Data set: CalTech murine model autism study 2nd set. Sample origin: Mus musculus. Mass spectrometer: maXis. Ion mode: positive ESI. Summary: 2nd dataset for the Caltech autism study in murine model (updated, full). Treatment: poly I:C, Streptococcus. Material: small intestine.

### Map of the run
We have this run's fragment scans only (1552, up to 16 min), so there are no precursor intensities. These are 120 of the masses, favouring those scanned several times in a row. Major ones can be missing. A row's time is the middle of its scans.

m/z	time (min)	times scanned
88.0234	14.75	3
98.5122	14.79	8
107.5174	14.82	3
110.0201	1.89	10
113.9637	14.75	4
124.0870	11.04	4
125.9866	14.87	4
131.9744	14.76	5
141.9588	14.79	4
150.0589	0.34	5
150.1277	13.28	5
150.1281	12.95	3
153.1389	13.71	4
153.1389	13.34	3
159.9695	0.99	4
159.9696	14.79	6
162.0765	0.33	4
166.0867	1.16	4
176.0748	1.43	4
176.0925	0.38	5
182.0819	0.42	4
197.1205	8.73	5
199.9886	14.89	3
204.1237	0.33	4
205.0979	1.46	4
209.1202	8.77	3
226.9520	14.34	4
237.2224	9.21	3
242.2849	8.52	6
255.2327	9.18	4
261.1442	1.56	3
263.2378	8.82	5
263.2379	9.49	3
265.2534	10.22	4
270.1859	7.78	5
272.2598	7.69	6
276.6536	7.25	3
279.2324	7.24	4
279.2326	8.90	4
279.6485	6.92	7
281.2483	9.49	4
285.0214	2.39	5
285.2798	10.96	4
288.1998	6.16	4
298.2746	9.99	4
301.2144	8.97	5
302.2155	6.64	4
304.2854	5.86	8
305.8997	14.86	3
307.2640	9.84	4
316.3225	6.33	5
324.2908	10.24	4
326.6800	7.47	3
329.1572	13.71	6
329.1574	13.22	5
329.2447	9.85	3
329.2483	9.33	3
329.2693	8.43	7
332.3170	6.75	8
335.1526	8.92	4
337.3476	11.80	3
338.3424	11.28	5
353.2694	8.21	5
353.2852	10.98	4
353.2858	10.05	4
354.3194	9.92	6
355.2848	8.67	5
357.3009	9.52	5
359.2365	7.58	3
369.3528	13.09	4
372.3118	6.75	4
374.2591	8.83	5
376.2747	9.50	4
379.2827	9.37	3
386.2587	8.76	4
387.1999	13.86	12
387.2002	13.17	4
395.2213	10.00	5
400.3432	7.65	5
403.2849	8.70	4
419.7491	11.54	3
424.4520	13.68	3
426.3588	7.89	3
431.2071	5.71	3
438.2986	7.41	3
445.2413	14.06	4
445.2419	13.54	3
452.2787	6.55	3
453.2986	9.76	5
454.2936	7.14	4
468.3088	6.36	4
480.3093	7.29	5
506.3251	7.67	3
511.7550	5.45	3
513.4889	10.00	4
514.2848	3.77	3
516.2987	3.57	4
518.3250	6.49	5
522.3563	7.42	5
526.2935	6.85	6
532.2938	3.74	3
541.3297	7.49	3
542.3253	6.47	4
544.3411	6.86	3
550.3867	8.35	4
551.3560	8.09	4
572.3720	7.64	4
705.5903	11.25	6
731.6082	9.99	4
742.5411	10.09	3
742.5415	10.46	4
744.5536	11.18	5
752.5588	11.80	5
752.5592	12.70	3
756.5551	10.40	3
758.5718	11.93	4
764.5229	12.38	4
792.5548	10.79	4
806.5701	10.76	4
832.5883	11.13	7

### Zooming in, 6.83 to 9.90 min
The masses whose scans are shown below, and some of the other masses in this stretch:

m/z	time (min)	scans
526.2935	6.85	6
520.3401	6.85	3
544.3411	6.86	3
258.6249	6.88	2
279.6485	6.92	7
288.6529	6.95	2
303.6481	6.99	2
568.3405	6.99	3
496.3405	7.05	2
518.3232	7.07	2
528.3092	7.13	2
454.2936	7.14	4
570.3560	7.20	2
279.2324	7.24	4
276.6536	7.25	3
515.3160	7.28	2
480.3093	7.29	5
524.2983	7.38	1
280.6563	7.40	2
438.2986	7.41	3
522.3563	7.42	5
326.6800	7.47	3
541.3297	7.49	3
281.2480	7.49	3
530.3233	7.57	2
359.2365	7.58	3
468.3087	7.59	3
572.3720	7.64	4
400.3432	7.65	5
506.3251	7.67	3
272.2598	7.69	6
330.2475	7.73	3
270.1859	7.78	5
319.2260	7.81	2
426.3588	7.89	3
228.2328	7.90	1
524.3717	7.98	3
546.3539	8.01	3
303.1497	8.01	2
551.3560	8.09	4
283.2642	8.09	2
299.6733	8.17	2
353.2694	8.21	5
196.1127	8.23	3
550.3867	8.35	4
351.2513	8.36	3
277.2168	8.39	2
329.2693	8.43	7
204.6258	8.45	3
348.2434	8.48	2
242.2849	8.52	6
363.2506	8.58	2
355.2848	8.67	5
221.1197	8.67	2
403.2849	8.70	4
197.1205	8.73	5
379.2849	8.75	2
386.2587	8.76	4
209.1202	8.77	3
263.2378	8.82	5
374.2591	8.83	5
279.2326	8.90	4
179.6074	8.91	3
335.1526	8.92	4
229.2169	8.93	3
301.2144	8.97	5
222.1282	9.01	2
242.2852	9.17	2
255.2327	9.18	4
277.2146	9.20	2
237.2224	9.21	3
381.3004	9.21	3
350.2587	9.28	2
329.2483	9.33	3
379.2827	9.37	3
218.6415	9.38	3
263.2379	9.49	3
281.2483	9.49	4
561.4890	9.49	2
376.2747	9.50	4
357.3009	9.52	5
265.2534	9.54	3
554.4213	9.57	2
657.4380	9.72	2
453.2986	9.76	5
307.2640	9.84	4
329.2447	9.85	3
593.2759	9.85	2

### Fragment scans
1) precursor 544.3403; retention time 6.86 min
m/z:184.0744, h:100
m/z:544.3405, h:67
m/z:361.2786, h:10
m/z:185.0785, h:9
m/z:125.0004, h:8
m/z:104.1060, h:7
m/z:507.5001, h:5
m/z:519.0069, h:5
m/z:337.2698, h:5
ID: lysophosphatidylcholine; LPC 20:4; C28H50NO7P; [M+H]+.
Peak formulas, by exact mass: 544.3405: C28H51NO7P+ (precursor); 184.0744: C5H15NO4P+; 125.0004: C2H6O4P+; 104.1060: C5H14NO+

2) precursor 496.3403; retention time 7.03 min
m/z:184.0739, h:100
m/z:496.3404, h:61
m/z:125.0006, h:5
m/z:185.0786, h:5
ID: Ion formula C24H51NO7P+; adduct and structure open.
Peak formulas, by exact mass: 496.3404: C24H51NO7P+ (precursor); 184.0739: C5H15NO4P+; 125.0006: C2H6O4P+

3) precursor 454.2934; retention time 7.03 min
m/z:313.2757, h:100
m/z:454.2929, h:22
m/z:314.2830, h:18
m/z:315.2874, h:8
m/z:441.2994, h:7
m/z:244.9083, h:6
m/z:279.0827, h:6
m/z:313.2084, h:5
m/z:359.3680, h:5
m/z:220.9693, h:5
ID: Lipid: LPE 16:0 (C21H44NO7P, [M+H]+).
Peak formulas, by exact mass: 454.2929: C21H45NO7P+ (precursor); 313.2757: C19H37O3+

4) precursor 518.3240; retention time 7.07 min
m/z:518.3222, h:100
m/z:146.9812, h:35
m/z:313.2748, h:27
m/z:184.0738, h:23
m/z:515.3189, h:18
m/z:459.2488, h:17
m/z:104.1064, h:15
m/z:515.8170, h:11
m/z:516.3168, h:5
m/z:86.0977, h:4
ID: Likely the lipid LPC 16:0 (C24H50NO7P, [M+Na]+).
Peak formulas, by exact mass: 459.2488: C21H41NaO7P+ (C3H9N lost); 313.2748: C19H37O3+; 146.9812: C2H5NaO4P+; 104.1064: C5H14NO+

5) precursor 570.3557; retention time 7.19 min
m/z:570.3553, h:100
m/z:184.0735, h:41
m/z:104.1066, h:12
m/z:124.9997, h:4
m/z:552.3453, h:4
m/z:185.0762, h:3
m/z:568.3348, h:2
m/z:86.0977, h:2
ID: [M+H]+ of LPC 22:5, C30H52NO7P (rule-based lipid annotation).
Peak formulas, by exact mass: 570.3553: C30H53NO7P+ (precursor); 552.3453: C30H51NO6P+ (H2O lost); 184.0735: C5H15NO4P+; 124.9997: C2H6O4P+; 104.1066: C5H14NO+

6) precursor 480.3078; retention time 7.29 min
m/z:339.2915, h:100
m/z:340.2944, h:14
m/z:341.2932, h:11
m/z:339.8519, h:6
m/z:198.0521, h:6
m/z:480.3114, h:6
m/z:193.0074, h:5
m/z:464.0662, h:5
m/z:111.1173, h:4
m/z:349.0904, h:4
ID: lysophosphatidylethanolamine; LPE 18:1; C23H46NO7P; [M+H]+.
Peak formulas, by exact mass: 480.3114: C23H47NO7P+ (precursor); 339.2915: C21H39O3+; 198.0521: C5H13NO5P+; 111.1173: C8H15+

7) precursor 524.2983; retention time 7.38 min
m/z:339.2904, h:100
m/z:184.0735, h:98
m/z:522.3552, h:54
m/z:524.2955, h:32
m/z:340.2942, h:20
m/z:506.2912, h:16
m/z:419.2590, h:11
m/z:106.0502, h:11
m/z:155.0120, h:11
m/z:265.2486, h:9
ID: Likely formula C24H46NO9P ([M+H]+, ion C24H47NO9P+).
Peak formulas, by exact mass: 524.2955: C24H47NO9P+ (precursor); 506.2912: C24H45NO8P+ (H2O lost); 339.2904: C21H39O3+; 184.0735: C5H15NO4P+; 106.0502: C3H8NO3+

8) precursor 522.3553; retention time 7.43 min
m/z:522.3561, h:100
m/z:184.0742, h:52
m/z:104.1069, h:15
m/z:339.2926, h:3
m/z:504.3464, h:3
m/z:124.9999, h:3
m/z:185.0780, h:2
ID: lysophosphatidylcholine; LPC 18:1; C26H52NO7P; [M+H]+.
Peak formulas, by exact mass: 522.3561: C26H53NO7P+ (precursor); 504.3464: C26H51NO6P+ (H2O lost); 184.0742: C5H15NO4P+; 124.9999: C2H6O4P+; 104.1069: C5H14NO+

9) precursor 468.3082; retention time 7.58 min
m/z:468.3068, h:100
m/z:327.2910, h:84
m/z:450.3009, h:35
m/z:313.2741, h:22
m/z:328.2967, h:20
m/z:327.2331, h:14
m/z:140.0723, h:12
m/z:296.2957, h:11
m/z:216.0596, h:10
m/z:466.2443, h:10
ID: Fragments are those of a lysophosphatidylethanolamine. Mass fits LPE 17:0, C22H46NO7P, as [M+H]+.
Peak formulas, by exact mass: 468.3068: C22H47NO7P+ (precursor); 450.3009: C22H45NO6P+ (H2O lost); 327.2910: C20H39O3+; 313.2741: C19H37O3+; 296.2957: C19H38NO+

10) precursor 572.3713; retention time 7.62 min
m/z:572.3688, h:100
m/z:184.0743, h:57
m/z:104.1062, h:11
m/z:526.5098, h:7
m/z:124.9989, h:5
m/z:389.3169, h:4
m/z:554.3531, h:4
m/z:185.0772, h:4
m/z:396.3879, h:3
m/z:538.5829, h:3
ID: Fragments are those of a lysophosphatidylcholine. Mass fits LPC 22:4, C30H54NO7P, as [M+H]+.
Peak formulas, by exact mass: 572.3688: C30H55NO7P+ (precursor); 389.3169: C22H46O3P+; 184.0743: C5H15NO4P+; 124.9989: C2H6O4P+; 104.1062: C5H14NO+

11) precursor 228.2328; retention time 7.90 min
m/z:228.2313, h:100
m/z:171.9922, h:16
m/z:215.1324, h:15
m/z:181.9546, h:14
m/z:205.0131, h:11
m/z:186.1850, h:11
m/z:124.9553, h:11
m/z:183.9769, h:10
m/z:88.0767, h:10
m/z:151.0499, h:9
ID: Ion formula probably C14H30NO+. This spectrum alone may not be enough to confirm it.

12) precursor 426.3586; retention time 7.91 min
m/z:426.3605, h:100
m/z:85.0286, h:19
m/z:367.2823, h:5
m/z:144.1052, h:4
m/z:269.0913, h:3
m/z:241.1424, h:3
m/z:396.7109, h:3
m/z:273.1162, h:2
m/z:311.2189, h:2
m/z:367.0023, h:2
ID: Ion formula C25H48NO4+; adduct and structure open.
Peak formulas, by exact mass: 426.3605: C25H48NO4+ (precursor); 367.2823: C22H39O4+ (C3H9N lost); 241.1424: C13H21O4+; 85.0286: C4H5O2+

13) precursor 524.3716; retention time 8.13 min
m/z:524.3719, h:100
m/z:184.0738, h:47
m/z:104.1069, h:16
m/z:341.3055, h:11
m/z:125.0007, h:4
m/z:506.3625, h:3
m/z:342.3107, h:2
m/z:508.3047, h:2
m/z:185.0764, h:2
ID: Lipid: LPC 18:0 (C26H54NO7P, [M+H]+).
Peak formulas, by exact mass: 524.3719: C26H55NO7P+ (precursor); 506.3625: C26H53NO6P+ (H2O lost); 341.3055: C21H41O3+; 184.0738: C5H15NO4P+; 125.0007: C2H6O4P+; 104.1069: C5H14NO+

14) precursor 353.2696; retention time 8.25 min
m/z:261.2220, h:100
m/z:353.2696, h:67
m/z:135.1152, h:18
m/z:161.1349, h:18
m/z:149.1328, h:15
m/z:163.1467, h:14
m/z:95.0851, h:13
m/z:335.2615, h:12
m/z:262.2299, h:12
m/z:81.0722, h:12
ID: Likely formula C21H36O4 ([M+H]+, ion C21H37O4+).
Peak formulas, by exact mass: 353.2696: C21H37O4+ (precursor); 262.2299: C18H30O+•; 261.2220: C18H29O+ (C3H8O3 lost); 149.1328: C11H17+; 95.0851: C7H11+

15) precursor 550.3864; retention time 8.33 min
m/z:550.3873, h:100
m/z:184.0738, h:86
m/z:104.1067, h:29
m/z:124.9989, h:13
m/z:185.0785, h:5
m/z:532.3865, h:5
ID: Level 3: LPC 20:1 | C28H56NO7P | [M+H]+.
Peak formulas, by exact mass: 550.3873: C28H57NO7P+ (precursor); 184.0738: C5H15NO4P+; 124.9989: C2H6O4P+; 104.1067: C5H14NO+

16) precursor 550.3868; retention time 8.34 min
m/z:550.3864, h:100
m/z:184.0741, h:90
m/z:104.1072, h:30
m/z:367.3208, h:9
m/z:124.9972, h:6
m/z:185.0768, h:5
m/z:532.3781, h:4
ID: lysophosphatidylcholine; LPC 20:1; C28H56NO7P; [M+H]+.
Peak formulas, by exact mass: 550.3864: C28H57NO7P+ (precursor); 532.3781: C28H55NO6P+ (H2O lost); 367.3208: C23H43O3+; 184.0741: C5H15NO4P+; 104.1072: C5H14NO+

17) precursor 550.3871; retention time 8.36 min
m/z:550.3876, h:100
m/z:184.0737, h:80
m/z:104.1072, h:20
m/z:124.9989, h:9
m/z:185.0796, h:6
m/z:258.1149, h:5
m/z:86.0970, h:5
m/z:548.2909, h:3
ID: LPC 20:1, C28H56NO7P, [M+H]+; lysophosphatidylcholine by its class-specific fragments.
Peak formulas, by exact mass: 550.3876: C28H57NO7P+ (precursor); 184.0737: C5H15NO4P+; 124.9989: C2H6O4P+; 104.1072: C5H14NO+; 86.0970: C5H12N+

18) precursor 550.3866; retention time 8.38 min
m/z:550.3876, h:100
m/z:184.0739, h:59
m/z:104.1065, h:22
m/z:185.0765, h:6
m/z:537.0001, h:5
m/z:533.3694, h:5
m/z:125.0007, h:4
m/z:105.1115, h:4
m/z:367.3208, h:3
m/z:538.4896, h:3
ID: LPC 20:1, C28H56NO7P, [M+H]+; lysophosphatidylcholine by its class-specific fragments.
Peak formulas, by exact mass: 550.3876: C28H57NO7P+ (precursor); 367.3208: C23H43O3+; 184.0739: C5H15NO4P+; 125.0007: C2H6O4P+; 104.1065: C5H14NO+

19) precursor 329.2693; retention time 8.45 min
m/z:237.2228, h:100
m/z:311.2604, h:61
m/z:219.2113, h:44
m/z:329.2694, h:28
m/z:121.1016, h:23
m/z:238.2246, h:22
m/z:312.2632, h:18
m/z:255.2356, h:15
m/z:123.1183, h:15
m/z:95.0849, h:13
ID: Ion formula C19H37O4+; adduct and structure open.
Peak formulas, by exact mass: 329.2694: C19H37O4+ (precursor); 311.2604: C19H35O3+ (H2O lost); 237.2228: C16H29O+ (C3H8O3 lost); 219.2113: C16H27+; 121.1016: C9H13+; 95.0849: C7H11+

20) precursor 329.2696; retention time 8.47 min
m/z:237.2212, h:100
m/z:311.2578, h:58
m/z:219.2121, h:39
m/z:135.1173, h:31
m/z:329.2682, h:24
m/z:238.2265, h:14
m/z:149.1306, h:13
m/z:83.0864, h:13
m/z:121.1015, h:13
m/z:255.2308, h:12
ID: Ion formula C19H37O4+; adduct and structure open.
Peak formulas, by exact mass: 329.2682: C19H37O4+ (precursor); 311.2578: C19H35O3+ (H2O lost); 255.2308: C16H31O2+ (C3H6O2 lost); 237.2212: C16H29O+ (C3H8O3 lost); 219.2121: C16H27+; 135.1173: C10H15+; 121.1015: C9H13+; 83.0864: C6H11+

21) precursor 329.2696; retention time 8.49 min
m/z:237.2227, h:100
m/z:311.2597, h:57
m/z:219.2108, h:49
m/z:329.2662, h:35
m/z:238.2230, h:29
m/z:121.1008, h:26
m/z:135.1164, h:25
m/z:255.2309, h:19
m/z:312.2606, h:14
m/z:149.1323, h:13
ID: Ion formula C19H37O4+; adduct and structure open.
Peak formulas, by exact mass: 329.2662: C19H37O4+ (precursor); 311.2597: C19H35O3+ (H2O lost); 255.2309: C16H31O2+ (C3H6O2 lost); 237.2227: C16H29O+ (C3H8O3 lost); 219.2108: C16H27+; 149.1323: C11H17+; 135.1164: C10H15+; 121.1008: C9H13+

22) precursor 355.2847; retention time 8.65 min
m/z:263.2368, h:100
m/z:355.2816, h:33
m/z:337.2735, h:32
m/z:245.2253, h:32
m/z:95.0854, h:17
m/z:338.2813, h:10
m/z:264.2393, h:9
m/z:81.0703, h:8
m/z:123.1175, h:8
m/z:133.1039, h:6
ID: [M+H]+ of C21H38O4. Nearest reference: MG 18:2; the fit is partial.
Peak formulas, by exact mass: 355.2816: C21H39O4+ (precursor); 337.2735: C21H37O3+ (H2O lost); 263.2368: C18H31O+ (C3H8O3 lost); 245.2253: C18H29+; 123.1175: C9H15+; 95.0854: C7H11+; 81.0703: C6H9+

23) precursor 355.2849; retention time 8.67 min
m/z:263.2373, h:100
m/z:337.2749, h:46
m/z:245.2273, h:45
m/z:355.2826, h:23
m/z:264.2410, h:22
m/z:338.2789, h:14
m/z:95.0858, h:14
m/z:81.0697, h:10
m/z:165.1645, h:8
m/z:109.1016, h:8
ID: [M+H]+ of MG 18:2, C21H38O4; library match, given at the level the spectrum supports.
Peak formulas, by exact mass: 355.2826: C21H39O4+ (precursor); 337.2749: C21H37O3+ (H2O lost); 263.2373: C18H31O+ (C3H8O3 lost); 245.2273: C18H29+; 165.1645: C12H21+; 109.1016: C8H13+; 95.0858: C7H11+; 81.0697: C6H9+

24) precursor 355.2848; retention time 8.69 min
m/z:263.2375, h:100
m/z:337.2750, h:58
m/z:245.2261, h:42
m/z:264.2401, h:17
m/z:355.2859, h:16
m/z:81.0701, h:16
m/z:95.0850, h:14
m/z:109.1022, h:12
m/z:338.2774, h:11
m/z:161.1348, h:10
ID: Lipid MG 18:2 (C21H38O4, [M+H]+), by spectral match.
Peak formulas, by exact mass: 355.2859: C21H39O4+ (precursor); 337.2750: C21H37O3+ (H2O lost); 263.2375: C18H31O+ (C3H8O3 lost); 245.2261: C18H29+; 109.1022: C8H13+; 95.0850: C7H11+; 81.0701: C6H9+

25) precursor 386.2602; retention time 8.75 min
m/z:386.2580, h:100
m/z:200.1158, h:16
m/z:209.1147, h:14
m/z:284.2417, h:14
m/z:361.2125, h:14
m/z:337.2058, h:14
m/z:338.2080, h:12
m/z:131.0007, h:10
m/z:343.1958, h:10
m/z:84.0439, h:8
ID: Low-mass fragments fit 84.0439 C4H6NO+. Commonly read as 84.0439 (glutamate or glutamine fragment), though other structures fit. No confident formula. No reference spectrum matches.

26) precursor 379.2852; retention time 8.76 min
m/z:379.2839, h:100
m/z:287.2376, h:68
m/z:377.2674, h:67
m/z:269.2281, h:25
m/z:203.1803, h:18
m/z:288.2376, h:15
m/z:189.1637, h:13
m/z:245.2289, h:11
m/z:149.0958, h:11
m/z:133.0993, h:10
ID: Ion formula C23H39O4+; adduct and structure open.
Peak formulas, by exact mass: 379.2839: C23H39O4+ (precursor); 287.2376: C20H31O+ (C3H8O3 lost); 269.2281: C20H29+; 203.1803: C15H23+; 189.1637: C14H21+; 149.0958: C10H13O+

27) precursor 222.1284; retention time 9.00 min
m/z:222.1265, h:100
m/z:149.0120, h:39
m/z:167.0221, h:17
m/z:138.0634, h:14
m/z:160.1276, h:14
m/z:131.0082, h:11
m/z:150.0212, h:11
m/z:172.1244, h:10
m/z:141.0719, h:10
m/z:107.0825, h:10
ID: No confident formula. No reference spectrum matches.

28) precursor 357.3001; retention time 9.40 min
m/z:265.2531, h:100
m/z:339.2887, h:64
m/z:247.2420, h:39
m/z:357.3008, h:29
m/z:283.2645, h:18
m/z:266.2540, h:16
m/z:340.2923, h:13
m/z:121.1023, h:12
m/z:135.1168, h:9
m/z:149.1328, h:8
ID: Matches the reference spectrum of MG 18:1: C21H40O4, ion [M+H]+.
Peak formulas, by exact mass: 357.3008: C21H41O4+ (precursor); 339.2887: C21H39O3+ (H2O lost); 283.2645: C18H35O2+ (C3H6O2 lost); 265.2531: C18H33O+ (C3H8O3 lost); 247.2420: C18H31+; 149.1328: C11H17+; 135.1168: C10H15+; 121.1023: C9H13+

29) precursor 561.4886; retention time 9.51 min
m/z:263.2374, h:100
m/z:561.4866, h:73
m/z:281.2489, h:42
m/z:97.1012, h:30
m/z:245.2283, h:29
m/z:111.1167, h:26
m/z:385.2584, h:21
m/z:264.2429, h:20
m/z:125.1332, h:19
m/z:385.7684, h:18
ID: Ion formula C36H65O4+; adduct and structure open.
Peak formulas, by exact mass: 561.4866: C36H65O4+ (precursor); 281.2489: C18H33O2+; 263.2374: C18H31O+; 125.1332: C9H17+; 111.1167: C8H15+; 97.1012: C7H13+

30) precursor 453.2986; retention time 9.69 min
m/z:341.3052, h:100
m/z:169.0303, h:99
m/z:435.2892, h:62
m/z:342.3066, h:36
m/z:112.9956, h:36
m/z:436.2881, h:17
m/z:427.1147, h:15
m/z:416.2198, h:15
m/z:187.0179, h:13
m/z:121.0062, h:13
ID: [M+H]+ of C22H45O7P; probably CCCCCCCCCCCCCCCCCC(=O)OCC(O)COP(=O)(O)OC or a near isomer.

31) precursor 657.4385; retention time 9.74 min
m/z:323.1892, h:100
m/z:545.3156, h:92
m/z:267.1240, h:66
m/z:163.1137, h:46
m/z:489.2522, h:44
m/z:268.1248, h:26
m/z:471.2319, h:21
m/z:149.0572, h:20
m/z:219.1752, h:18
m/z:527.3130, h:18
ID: Ion formula C39H61O8+; adduct and structure open. A better scan would help confirm this. Some main peaks are unassigned, so the spectrum may be mixed.

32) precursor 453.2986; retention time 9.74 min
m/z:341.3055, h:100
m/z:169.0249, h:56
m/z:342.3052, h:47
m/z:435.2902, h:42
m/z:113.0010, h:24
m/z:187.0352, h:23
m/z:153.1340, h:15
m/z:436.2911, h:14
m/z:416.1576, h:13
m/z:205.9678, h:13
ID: [M+H]+ of C22H45O7P; probably CCCCCCCCCCCCCCCCCC(=O)OCC(O)COP(=O)(O)OC or a near isomer.

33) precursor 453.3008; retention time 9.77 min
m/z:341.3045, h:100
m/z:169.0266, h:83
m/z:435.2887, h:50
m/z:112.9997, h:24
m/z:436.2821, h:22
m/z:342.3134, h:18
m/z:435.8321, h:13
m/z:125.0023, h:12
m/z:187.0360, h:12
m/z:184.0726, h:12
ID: [M+H]+ of C22H45O7P; probably CCCCCCCCCCCCCCCCCC(=O)OCC(O)COP(=O)(O)OC or a near isomer.
Peak formulas, by exact mass: 435.2887: C22H44O6P+ (H2O lost); 341.3045: C21H41O3+; 187.0360: C4H12O6P+; 169.0266: C4H10O5P+; 112.9997: CH6O4P+

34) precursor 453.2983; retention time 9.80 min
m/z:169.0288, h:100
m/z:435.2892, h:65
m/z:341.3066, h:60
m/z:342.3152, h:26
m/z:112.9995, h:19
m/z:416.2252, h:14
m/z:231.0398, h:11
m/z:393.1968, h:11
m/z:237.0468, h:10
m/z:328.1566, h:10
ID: Ion formula probably C22H46O7P+.
Peak formulas, by exact mass: 435.2892: C22H44O6P+ (H2O lost); 341.3066: C21H41O3+; 112.9995: CH6O4P+

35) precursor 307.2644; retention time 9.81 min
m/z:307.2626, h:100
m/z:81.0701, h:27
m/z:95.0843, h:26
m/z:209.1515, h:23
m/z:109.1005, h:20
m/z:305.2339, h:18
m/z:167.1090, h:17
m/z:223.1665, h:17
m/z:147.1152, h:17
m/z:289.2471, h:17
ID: Ion formula C20H35O2+; adduct and structure open.

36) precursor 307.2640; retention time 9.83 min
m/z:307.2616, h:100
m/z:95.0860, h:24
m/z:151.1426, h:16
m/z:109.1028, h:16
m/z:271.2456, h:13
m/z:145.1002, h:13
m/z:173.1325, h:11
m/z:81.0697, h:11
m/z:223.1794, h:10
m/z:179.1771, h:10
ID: Ion formula C20H35O2+; adduct and structure open.

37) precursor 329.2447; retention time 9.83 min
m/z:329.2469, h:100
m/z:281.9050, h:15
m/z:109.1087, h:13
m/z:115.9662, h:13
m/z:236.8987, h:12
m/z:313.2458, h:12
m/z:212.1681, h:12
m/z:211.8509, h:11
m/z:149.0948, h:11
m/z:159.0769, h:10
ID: Ion formula C20H34NaO2+; adduct and structure open. Another ion of the same compound would help confirm this.

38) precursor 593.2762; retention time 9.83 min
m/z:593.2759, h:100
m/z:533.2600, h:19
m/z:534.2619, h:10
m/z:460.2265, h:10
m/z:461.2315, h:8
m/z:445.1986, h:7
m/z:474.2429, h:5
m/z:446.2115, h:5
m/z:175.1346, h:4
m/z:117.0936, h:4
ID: Ion formula probably C35H37N4O5+.

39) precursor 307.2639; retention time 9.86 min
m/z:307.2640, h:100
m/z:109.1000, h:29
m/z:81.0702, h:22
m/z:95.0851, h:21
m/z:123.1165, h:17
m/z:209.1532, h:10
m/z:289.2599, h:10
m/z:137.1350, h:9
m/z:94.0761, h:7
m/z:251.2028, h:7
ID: Ion formula C20H35O2+; adduct and structure open. A better scan would help confirm this.

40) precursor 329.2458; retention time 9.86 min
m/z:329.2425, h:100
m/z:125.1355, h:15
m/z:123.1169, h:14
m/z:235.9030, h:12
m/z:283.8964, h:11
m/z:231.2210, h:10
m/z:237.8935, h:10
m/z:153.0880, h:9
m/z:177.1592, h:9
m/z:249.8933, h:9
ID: Low-mass fragments fit 123.1169 C9H15+. No confident formula. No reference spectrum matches.

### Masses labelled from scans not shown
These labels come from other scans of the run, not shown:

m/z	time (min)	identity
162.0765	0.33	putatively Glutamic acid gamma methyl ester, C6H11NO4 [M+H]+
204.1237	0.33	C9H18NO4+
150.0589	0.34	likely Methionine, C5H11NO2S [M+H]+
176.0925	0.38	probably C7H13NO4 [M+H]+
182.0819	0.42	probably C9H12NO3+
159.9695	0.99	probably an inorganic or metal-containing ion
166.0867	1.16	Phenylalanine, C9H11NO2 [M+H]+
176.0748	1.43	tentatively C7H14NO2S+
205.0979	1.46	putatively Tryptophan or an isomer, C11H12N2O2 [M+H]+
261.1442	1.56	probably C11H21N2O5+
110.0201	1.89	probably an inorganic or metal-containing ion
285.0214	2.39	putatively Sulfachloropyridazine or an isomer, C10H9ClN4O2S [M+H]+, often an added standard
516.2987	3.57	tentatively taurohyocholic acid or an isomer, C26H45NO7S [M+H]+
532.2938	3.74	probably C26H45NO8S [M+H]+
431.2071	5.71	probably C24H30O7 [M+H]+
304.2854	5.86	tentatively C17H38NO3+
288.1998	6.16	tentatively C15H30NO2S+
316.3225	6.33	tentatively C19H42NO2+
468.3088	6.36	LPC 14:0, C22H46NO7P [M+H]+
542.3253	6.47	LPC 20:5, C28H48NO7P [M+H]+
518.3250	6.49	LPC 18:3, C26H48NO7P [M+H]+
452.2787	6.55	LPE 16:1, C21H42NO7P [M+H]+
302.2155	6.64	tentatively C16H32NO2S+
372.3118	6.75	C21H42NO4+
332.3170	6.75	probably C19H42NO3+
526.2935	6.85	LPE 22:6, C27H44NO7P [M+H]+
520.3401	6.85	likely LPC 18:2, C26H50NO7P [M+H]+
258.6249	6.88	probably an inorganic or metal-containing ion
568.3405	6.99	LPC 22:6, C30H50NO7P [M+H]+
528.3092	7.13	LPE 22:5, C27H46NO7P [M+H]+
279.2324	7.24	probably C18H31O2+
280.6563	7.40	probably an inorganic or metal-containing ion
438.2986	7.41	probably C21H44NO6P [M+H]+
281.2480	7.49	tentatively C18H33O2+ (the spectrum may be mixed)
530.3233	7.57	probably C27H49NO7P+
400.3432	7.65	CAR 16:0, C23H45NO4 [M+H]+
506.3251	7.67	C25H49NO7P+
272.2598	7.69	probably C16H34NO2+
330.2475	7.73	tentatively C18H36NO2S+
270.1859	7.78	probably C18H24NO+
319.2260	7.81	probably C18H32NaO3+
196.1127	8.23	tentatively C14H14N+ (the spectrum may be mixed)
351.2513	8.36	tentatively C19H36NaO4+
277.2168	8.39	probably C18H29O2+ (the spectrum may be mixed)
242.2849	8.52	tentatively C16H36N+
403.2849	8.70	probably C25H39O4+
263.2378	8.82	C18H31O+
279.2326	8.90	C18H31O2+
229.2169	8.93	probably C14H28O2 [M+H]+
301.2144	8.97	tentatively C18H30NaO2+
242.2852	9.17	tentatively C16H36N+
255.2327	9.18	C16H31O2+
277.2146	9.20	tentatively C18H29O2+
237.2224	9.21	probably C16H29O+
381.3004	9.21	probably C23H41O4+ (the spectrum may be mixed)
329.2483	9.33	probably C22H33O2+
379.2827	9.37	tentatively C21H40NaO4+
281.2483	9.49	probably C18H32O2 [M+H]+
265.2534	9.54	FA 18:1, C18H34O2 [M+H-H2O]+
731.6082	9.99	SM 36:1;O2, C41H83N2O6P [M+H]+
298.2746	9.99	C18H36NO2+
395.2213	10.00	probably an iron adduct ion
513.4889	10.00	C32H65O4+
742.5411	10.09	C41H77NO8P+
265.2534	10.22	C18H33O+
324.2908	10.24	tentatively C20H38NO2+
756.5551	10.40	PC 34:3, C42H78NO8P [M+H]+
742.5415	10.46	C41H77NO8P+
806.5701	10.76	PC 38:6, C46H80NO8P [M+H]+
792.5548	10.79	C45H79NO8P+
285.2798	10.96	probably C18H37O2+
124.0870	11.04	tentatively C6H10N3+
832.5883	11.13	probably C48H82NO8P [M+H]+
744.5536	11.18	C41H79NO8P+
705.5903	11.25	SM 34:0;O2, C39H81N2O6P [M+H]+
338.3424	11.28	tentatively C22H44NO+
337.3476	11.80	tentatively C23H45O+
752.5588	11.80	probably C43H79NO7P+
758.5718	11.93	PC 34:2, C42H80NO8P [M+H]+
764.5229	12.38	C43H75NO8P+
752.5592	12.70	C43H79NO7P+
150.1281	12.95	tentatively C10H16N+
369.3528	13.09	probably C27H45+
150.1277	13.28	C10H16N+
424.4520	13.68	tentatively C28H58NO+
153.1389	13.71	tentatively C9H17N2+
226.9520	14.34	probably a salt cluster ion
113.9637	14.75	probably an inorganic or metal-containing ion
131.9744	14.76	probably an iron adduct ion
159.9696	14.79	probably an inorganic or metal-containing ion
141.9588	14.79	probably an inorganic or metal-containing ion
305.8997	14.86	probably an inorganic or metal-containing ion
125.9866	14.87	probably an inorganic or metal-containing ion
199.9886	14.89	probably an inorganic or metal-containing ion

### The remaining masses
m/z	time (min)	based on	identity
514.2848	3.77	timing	probably [M+H-H2O]+ of the molecule that gives 532.2938 (C26H45NO8S)
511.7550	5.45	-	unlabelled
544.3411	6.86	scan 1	LPC 20:4, C28H50NO7P [M+H]+
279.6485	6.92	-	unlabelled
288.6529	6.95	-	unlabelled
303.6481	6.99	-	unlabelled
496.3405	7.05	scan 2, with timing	probably [M+H]+ of the molecule that gives 518.3232 (likely LPC 16:0)
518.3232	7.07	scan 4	likely LPC 16:0, C24H50NO7P [M+Na]+
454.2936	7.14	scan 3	LPE 16:0, C21H44NO7P [M+H]+
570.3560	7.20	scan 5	LPC 22:5, C30H52NO7P [M+H]+
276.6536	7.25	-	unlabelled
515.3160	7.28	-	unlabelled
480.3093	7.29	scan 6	LPE 18:1, C23H46NO7P [M+H]+
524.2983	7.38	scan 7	probably C24H46NO9P [M+H]+
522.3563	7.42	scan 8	LPC 18:1, C26H52NO7P [M+H]+
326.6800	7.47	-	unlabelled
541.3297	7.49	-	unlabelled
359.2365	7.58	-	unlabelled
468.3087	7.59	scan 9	LPE 17:0, C22H46NO7P [M+H]+
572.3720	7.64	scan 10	LPC 22:4, C30H54NO7P [M+H]+
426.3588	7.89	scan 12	C25H48NO4+
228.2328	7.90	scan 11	tentatively C14H30NO+
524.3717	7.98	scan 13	LPC 18:0, C26H54NO7P [M+H]+
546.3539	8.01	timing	probably [M+Na]+ of the molecule that gives 524.3717 (LPC 18:0)
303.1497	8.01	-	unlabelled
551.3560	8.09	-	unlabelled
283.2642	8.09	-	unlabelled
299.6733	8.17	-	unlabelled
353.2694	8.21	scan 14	probably C21H36O4 [M+H]+
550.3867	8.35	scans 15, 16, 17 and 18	LPC 20:1, C28H56NO7P [M+H]+
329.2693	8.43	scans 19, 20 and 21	C19H37O4+
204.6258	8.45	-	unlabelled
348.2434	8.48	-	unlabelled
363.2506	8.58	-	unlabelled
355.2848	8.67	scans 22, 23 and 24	putatively MG 18:2, C21H38O4 [M+H]+
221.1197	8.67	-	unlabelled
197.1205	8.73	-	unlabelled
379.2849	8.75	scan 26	C23H39O4+
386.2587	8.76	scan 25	unlabelled
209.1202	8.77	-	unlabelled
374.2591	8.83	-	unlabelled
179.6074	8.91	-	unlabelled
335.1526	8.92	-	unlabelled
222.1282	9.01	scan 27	unlabelled
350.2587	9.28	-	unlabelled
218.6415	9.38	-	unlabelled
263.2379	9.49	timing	probably [M+H-H2O]+ of the molecule that gives 281.2483 (C18H32O2)
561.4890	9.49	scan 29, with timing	probably [2M+H]+ of the molecule that gives 281.2483 (C18H32O2)
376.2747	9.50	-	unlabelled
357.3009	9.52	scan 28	putatively MG 18:1, C21H40O4 [M+H]+
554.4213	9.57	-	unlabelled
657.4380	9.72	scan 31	probably C39H61O8+ (the spectrum may be mixed)
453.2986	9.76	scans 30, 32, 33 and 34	likely CCCCCCCCCCCCCCCCCC(=O)OCC(O)COP(=O)(O)OC or an isomer, C22H45O7P [M+H]+
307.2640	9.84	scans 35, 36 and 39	probably C20H35O2+
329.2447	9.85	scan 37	probably C20H34NaO2+
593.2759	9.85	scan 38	tentatively C35H37N4O5+
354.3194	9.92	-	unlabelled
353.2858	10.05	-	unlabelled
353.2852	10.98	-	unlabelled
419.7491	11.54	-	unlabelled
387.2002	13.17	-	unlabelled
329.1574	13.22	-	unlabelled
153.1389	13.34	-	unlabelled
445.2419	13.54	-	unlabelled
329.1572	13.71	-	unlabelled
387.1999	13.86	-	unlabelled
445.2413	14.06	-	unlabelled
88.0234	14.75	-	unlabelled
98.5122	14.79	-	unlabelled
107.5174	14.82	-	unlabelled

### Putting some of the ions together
- At 3.74 min, 2 masses probably come from one molecule, C26H45NO8S: 532.2938 [M+H]+ and 514.2848 [M+H-H2O]+.
- At 7.07 min, 2 masses probably come from one molecule, likely LPC 16:0 (C24H50NO7P): 518.3232 [M+Na]+ and 496.3405 [M+H]+.
- At 7.98 min, 2 masses probably come from one molecule, LPC 18:0 (C26H54NO7P): 524.3717 [M+H]+ and 546.3539 [M+Na]+.
- At 9.49 min, 3 masses probably come from one molecule, C18H32O2: 281.2483 [M+H]+, 263.2379 [M+H-H2O]+ and 561.4890 [2M+H]+.